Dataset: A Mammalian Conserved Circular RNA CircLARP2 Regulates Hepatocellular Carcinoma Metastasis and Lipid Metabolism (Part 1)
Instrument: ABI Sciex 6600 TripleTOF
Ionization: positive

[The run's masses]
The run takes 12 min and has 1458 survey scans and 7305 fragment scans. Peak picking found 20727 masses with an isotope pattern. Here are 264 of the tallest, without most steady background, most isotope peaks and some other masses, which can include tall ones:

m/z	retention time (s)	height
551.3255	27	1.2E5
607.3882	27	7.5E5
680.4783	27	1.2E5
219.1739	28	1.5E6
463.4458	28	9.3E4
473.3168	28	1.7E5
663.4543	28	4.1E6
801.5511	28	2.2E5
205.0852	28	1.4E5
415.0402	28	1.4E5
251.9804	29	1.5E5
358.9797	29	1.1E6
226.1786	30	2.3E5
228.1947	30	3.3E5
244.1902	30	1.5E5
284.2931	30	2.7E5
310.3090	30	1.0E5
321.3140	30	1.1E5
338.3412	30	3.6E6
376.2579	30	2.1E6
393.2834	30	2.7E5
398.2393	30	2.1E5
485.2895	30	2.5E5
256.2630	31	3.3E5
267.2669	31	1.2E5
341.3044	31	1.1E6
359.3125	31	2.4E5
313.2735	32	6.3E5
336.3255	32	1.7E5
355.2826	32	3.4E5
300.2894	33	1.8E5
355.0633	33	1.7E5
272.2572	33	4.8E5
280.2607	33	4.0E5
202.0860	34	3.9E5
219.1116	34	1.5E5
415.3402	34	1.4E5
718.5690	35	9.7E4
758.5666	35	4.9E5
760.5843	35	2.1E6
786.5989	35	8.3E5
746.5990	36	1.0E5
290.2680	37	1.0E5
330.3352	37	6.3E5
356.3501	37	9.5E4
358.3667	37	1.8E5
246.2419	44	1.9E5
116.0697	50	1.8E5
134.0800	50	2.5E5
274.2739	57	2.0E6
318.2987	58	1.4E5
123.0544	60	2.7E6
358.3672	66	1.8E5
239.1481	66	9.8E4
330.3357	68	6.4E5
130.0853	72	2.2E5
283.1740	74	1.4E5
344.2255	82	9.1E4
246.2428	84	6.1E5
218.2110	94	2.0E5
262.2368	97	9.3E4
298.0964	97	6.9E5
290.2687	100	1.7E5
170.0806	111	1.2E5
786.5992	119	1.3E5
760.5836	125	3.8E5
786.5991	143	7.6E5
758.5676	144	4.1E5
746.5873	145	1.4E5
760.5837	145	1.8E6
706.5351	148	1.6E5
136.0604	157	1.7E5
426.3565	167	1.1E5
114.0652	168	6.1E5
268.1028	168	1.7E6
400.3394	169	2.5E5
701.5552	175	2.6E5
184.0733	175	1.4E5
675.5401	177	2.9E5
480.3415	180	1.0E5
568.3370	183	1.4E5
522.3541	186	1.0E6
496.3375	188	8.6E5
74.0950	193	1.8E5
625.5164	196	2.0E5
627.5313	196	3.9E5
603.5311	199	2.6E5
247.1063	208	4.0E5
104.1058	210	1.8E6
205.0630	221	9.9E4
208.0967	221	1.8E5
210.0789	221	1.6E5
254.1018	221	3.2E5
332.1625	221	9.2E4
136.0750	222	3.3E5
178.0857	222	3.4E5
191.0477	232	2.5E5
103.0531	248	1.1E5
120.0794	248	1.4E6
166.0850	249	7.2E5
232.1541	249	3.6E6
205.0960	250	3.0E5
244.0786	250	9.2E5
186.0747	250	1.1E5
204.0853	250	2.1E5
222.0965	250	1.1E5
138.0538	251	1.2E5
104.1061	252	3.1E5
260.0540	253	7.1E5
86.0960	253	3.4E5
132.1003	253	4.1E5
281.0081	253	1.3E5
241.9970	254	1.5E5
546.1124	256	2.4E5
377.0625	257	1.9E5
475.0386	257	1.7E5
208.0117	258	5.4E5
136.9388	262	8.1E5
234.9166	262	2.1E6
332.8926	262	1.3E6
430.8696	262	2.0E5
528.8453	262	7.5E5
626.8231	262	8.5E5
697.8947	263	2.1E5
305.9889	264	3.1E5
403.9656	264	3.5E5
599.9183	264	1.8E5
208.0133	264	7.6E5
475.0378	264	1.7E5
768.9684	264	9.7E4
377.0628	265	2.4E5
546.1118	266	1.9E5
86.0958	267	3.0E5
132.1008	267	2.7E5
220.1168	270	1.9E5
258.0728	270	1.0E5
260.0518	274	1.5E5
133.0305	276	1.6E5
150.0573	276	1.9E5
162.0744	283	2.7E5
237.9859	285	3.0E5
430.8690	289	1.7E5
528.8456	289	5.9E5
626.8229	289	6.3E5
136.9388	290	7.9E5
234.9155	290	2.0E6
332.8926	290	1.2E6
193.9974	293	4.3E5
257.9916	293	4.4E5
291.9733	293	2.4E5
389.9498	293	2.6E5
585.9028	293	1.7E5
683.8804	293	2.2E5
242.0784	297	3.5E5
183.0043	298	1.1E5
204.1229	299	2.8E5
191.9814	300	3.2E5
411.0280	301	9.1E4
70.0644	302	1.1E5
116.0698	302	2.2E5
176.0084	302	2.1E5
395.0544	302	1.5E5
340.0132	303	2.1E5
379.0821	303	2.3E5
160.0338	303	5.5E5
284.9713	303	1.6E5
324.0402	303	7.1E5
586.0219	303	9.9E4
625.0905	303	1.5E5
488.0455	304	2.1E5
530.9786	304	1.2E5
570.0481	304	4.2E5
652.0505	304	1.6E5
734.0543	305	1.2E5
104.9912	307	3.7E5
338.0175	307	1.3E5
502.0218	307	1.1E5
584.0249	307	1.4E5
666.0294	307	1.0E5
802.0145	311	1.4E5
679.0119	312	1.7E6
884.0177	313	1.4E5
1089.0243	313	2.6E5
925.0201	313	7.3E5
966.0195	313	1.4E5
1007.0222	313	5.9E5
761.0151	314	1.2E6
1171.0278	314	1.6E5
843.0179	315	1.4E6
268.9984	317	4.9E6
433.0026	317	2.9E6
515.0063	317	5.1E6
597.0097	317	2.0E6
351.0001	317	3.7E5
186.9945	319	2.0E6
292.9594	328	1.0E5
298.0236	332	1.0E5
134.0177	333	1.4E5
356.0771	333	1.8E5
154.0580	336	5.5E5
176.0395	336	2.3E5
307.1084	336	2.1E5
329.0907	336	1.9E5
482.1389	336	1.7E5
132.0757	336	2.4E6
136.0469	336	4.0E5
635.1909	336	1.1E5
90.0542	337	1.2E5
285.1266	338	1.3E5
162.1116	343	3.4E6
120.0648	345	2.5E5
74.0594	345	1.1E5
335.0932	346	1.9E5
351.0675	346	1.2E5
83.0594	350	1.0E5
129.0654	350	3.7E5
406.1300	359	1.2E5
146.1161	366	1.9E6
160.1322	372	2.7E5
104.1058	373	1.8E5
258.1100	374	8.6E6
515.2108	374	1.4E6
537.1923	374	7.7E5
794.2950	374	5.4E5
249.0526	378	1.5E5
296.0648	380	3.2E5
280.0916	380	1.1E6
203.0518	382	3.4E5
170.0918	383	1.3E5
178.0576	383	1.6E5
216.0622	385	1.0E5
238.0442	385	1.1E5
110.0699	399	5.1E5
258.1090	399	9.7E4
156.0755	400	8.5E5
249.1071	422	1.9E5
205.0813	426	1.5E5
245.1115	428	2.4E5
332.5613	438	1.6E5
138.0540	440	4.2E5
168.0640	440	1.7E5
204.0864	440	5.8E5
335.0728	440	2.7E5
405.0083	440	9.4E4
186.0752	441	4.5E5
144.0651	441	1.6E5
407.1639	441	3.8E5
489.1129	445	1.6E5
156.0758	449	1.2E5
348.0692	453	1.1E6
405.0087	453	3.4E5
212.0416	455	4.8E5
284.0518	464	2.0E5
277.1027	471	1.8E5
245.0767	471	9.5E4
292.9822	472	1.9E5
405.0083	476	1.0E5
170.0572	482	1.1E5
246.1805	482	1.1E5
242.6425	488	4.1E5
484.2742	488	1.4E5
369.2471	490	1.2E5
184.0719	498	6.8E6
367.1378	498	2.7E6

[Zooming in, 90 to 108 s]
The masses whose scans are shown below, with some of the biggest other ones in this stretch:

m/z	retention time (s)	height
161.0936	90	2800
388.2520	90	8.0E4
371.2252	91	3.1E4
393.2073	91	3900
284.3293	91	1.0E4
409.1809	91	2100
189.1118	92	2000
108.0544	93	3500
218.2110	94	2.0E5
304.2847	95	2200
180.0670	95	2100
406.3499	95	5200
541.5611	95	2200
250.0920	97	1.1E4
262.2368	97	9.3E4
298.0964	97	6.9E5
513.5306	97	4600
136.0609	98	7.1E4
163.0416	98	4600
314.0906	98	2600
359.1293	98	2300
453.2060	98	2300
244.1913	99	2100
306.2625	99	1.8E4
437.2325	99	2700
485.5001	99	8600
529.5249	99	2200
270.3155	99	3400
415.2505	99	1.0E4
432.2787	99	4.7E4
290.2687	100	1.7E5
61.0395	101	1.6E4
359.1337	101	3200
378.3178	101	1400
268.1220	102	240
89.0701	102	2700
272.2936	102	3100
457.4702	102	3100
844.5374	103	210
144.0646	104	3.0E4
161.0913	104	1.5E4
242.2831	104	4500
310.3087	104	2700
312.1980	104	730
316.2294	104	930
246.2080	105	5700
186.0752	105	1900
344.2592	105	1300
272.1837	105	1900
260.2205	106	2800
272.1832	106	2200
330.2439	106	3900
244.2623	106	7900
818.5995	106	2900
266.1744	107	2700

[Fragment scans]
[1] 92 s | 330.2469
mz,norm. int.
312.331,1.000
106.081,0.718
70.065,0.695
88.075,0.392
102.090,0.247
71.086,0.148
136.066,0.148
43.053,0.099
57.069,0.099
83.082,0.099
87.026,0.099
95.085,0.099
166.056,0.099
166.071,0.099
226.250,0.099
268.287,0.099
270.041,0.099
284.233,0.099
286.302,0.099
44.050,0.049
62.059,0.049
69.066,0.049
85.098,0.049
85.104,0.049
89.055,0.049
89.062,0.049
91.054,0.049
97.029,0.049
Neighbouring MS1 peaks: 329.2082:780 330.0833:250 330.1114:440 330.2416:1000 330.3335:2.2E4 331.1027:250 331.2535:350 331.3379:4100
Small ions: 95.085 C7H11+, 88.075 C4H10NO+, 71.086 C5H11+, 70.065 C4H8N+, 57.069 C4H9+, 43.053 C3H7+. Often a marker: 70.065 (proline immonium); isomers are possible. No confident formula. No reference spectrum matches.

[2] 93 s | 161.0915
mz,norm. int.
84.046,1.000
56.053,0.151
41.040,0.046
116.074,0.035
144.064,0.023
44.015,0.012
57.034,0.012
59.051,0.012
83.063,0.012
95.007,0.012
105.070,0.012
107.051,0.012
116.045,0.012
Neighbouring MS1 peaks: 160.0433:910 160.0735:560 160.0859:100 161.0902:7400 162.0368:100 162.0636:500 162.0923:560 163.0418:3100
Composition C6H13N2O3+; not identified further. Another ion of the same compound would help confirm this.

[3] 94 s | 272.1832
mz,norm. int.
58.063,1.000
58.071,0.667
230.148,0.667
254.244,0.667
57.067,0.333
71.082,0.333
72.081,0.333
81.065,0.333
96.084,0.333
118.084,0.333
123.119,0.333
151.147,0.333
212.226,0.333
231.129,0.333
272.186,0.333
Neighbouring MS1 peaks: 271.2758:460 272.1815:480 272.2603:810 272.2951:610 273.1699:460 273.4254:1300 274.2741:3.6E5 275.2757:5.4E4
Best ion formula, uncertain: C14H26NO4+. This scan alone may not settle the call. Some main peaks are unassigned, so the spectrum may be mixed. The spectrum may be mixed.

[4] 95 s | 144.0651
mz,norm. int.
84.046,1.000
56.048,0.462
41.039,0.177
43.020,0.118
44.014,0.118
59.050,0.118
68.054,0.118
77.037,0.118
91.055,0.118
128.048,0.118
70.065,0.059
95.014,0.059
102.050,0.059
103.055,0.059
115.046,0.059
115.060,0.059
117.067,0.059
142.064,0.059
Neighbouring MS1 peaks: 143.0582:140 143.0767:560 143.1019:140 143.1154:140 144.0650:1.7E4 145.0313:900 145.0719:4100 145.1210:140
C6H10NO3+; most likely C6H9NO3 as [M+H]+. No structure assigned.

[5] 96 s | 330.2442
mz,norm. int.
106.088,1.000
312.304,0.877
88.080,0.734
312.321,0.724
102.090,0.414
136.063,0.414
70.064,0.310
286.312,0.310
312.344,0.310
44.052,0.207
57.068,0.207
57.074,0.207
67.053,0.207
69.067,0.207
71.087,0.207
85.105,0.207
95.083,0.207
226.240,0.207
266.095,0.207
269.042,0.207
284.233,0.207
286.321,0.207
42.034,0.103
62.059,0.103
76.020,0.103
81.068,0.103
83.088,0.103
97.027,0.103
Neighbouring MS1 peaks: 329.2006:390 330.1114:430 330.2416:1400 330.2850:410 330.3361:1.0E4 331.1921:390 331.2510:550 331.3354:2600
Small ions: 70.064 C4H8N+, 62.059 C2H8NO+, 42.034 C2H4N+. Often a marker: 70.064 (proline immonium); isomers are possible. No confident formula. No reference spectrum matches. The spectrum may be mixed.

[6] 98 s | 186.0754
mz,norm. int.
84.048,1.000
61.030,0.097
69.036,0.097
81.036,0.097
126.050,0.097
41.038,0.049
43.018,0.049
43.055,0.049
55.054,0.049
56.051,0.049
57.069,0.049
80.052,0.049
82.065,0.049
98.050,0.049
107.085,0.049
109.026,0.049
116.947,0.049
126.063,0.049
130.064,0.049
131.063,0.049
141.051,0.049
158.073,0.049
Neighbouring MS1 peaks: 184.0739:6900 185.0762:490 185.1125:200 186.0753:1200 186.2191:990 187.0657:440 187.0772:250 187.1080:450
Best ion formula, uncertain: C8H12NO4+. This scan alone may not settle the call. Some main peaks are unassigned, so the spectrum may be mixed. The spectrum may be mixed.

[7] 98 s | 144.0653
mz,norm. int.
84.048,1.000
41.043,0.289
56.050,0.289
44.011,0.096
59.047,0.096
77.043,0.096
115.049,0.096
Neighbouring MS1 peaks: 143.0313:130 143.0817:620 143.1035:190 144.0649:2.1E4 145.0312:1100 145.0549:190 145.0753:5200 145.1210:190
C6H10NO3+; most likely C6H9NO3 as [M+H]+. No structure assigned. Some main peaks are unassigned, so the spectrum may be mixed.

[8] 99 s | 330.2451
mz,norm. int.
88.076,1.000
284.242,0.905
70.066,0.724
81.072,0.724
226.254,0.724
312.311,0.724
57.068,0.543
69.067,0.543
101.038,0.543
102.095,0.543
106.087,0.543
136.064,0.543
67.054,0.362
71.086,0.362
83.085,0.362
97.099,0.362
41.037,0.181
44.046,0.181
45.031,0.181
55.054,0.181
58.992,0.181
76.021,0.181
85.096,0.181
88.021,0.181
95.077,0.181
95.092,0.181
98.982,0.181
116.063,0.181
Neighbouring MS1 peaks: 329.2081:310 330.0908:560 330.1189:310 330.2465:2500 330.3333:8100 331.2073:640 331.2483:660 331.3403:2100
Small ions: 106.087 C4H12NO2+, 88.076 C4H10NO+, 83.085 C6H11+, 71.086 C5H11+, 70.066 C4H8N+, 55.054 C4H7+, 41.037 C3H5+. Often a marker: 70.066 (proline immonium); isomers are possible. No confident formula. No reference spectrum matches. The spectrum may be mixed.

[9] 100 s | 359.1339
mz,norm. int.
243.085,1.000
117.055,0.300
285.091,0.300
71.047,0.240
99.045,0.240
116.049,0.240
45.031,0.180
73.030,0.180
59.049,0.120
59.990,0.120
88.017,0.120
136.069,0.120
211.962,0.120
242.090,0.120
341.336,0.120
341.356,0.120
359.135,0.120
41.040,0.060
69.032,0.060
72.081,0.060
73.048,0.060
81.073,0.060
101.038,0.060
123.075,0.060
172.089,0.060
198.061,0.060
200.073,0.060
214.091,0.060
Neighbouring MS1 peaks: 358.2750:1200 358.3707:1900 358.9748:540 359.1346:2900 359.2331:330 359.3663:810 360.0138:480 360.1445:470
Small ions: 116.049 C8H6N+, 72.081 C4H10N+, 59.049 C3H7O+. No confident formula. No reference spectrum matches.

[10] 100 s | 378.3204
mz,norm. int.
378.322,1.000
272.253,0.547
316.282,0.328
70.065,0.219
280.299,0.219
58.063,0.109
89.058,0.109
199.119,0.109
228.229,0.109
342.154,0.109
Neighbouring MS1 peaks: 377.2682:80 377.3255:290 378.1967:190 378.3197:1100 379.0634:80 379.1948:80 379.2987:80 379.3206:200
Best ion formula, uncertain: C20H44NO5+. This spectrum alone may not be enough to confirm it.

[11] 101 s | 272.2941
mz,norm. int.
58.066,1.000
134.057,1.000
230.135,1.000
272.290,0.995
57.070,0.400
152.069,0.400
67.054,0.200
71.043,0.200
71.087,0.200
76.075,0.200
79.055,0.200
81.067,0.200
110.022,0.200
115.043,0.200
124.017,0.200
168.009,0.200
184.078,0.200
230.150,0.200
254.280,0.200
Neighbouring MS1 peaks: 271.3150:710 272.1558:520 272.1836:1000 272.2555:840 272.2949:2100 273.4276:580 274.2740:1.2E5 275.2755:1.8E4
Small ions: 76.075 C3H10NO+, 58.066 C3H8N+, 57.070 C4H9+. No confident formula. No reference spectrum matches. The spectrum may be mixed.

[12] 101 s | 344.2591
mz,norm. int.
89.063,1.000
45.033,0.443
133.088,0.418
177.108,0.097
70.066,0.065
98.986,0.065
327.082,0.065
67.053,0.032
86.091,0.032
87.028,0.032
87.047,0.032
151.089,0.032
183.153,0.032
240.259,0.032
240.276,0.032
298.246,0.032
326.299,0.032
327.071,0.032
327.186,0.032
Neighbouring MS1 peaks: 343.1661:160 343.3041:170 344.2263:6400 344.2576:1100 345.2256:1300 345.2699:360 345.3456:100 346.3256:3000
Small ions: 70.066 C4H8N+, 45.033 C2H5O+. No confident formula. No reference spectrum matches. The spectrum may be mixed.

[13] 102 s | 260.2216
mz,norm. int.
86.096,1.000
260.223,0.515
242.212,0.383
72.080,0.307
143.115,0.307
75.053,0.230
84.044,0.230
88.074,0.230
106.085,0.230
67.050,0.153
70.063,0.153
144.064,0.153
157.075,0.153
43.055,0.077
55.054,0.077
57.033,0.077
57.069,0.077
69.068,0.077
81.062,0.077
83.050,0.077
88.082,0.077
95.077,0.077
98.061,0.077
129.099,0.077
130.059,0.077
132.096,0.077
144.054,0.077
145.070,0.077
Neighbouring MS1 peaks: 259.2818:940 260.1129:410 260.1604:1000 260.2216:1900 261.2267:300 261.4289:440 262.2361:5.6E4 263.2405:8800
Best ion formula, uncertain: C14H30NO3+.
Assigned peaks: m/z 43.055 C3H7+ | m/z 55.054 C4H7+ | m/z 57.033 C3H5O+ | m/z 57.069 C4H9+ | m/z 69.068 C5H9+ (loss of C9H21NO3) | m/z 72.080 C4H10N+ (loss of C10H20O3) | m/z 83.050 C5H7O+ | m/z 84.044 C4H6NO+ | m/z 86.096 C5H12N+ (loss of C9H18O3) | m/z 98.061 C5H8NO+ | m/z 106.085 C4H12NO2+ (loss of C10H18O) | m/z 242.212 C14H28NO2+ (loss of H2O) | m/z 260.223 C14H30NO3+ precursor

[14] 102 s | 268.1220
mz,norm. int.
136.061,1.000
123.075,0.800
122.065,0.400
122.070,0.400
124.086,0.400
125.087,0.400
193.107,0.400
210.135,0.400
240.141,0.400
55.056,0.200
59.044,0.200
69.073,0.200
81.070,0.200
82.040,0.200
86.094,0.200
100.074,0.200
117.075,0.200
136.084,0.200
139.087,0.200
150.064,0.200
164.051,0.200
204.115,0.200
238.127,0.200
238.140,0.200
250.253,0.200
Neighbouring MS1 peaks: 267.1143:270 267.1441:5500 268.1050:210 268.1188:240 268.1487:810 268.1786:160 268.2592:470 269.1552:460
Mass differences fit C6H10O4 to 122.065. Small ions: 81.070 C6H9+. No confident formula. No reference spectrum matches.

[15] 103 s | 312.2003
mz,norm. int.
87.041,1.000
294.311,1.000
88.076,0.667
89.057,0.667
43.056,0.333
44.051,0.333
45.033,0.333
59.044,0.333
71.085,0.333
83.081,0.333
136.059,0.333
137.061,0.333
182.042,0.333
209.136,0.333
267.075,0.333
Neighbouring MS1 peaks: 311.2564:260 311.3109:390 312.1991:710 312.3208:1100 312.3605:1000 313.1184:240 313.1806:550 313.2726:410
Best ion formula, uncertain: C13H30NO7+. This spectrum alone may not be enough to confirm it. The spectrum may be mixed.

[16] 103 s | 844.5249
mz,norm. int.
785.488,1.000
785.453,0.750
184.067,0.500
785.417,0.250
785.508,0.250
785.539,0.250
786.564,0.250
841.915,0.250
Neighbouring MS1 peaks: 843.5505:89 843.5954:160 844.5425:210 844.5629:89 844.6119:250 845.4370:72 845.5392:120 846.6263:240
A weak lead: PC 38:6, C46H80NO8P, [M+K]+. Another ion of the same compound would help confirm this.
Assigned peaks: m/z 785.453 C43H71KO8P+ (loss of C3H9N) | m/z 785.488 C44H75KO7P+ (loss of C2H5NO)

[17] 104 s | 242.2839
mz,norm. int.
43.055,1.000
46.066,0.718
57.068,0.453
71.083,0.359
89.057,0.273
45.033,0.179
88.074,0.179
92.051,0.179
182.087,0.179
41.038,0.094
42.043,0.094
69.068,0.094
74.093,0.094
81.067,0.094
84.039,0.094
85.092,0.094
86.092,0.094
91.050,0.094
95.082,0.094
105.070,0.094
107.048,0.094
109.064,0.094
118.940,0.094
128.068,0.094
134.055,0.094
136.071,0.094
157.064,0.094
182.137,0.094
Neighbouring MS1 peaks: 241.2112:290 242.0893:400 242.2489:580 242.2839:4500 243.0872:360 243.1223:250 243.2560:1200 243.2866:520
Small ions: 46.066 C2H8N+, 43.055 C3H7+, 41.038 C3H5+. No confident formula. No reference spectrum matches.

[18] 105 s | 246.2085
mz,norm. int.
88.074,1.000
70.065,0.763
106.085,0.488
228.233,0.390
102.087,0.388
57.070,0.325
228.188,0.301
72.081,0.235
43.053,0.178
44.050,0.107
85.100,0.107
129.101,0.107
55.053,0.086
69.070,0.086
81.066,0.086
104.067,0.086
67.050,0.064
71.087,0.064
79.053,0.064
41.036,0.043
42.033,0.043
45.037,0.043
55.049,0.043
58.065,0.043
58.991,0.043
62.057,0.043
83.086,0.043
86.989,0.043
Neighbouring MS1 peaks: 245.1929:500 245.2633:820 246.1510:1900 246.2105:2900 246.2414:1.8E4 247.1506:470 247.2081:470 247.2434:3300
Small ions: 72.081 C4H10N+, 44.050 C2H6N+, 43.053 C3H7+. No confident formula. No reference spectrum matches. The spectrum may be mixed.

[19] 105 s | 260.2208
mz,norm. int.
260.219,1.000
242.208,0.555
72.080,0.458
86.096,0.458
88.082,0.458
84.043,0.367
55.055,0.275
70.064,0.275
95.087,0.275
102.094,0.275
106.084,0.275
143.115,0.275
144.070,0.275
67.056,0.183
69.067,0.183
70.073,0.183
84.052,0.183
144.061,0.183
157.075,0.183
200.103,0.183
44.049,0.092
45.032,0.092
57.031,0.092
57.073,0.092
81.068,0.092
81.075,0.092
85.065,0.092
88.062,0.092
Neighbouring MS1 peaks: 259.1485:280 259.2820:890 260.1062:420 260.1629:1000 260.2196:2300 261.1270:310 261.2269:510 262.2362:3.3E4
Small ions: 86.096 C5H12N+, 72.080 C4H10N+, 70.064 C4H8N+, 55.055 C4H7+, 45.032 C2H5O+, 44.049 C2H6N+. Often a marker: 86.096 (leucine or isoleucine immonium), 70.064 (proline immonium); isomers are possible. No confident formula. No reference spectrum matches.

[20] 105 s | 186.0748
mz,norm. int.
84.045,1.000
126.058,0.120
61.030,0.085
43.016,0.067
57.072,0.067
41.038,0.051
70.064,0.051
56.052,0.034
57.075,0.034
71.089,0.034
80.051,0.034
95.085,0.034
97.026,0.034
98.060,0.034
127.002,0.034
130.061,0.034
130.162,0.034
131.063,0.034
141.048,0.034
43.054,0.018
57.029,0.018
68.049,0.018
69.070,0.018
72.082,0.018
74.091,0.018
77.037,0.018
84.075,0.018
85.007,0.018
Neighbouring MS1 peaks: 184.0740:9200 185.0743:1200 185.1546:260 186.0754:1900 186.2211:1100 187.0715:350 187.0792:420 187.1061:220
Best ion formula, uncertain: C8H12NO4+.
Assigned peaks: m/z 41.038 C3H5+ (loss of C5H7NO4) | m/z 70.064 C4H8N+ (loss of C4H4O4) | m/z 84.045 C4H6NO+ (loss of C4H6O3)

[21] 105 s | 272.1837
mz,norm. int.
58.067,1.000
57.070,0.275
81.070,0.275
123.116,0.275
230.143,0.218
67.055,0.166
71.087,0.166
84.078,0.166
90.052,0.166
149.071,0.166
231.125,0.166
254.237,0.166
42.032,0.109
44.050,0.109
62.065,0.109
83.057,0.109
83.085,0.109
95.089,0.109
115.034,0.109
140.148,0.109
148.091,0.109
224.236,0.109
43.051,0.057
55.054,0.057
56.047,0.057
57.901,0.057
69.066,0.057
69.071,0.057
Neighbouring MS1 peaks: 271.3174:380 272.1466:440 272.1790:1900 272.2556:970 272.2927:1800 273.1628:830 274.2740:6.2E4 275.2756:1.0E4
Best ion formula, uncertain: C14H26NO4+. Some main peaks are unassigned, so the spectrum may be mixed.

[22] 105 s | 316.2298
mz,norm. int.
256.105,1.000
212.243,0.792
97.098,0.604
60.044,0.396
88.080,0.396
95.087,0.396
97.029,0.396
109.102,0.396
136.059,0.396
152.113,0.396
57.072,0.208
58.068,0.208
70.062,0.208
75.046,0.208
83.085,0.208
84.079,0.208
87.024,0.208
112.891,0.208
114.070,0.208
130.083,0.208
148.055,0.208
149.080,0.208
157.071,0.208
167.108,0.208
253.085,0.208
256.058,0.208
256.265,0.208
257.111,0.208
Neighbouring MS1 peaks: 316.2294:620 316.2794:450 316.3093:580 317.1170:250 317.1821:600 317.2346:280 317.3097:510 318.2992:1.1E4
Small ions: 109.102 C8H13+, 95.087 C7H11+, 84.079 C5H10N+, 83.085 C6H11+, 60.044 C2H6NO+. Often a marker: 84.079 (lysine or pipecolate immonium); isomers are possible. No confident formula. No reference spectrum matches. The spectrum may be mixed.

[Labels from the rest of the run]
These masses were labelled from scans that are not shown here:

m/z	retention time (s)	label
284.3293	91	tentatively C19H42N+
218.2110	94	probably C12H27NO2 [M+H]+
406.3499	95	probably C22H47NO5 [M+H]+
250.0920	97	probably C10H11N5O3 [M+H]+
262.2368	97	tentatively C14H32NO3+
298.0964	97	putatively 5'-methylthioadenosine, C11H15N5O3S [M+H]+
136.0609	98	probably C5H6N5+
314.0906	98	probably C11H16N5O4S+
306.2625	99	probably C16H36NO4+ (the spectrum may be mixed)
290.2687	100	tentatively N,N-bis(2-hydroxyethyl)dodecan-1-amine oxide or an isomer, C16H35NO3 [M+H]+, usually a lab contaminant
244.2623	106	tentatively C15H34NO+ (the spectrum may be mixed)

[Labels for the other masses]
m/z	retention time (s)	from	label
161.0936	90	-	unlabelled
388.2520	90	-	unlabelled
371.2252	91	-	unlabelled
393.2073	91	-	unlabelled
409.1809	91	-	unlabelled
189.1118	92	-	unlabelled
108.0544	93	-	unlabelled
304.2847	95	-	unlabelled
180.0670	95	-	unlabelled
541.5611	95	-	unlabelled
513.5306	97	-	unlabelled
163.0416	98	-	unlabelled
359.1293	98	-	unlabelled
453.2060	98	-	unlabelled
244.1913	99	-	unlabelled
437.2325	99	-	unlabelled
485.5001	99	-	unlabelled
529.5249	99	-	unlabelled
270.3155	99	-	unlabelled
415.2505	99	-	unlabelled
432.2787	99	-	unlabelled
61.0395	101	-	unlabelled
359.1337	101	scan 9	unlabelled
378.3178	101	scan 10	tentatively C20H44NO5+
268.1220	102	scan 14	unlabelled
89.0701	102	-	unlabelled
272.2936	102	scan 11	unlabelled
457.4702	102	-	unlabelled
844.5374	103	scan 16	tentatively PC 38:6, C46H80NO8P [M+K]+
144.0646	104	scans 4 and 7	probably C6H9NO3 [M+H]+
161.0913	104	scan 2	probably C6H13N2O3+
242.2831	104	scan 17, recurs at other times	unlabelled (perhaps background, or a peak's tail)
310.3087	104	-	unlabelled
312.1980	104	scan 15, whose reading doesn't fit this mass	unlabelled
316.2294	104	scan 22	unlabelled
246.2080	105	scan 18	unlabelled
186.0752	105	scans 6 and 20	tentatively C8H12NO4+ (the spectrum may be mixed)
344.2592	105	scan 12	unlabelled
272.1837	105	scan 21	tentatively C14H26NO4+ (the spectrum may be mixed)
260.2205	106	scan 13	tentatively C14H30NO3+
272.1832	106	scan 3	tentatively C14H26NO4+ (the spectrum may be mixed)
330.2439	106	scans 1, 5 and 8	unlabelled
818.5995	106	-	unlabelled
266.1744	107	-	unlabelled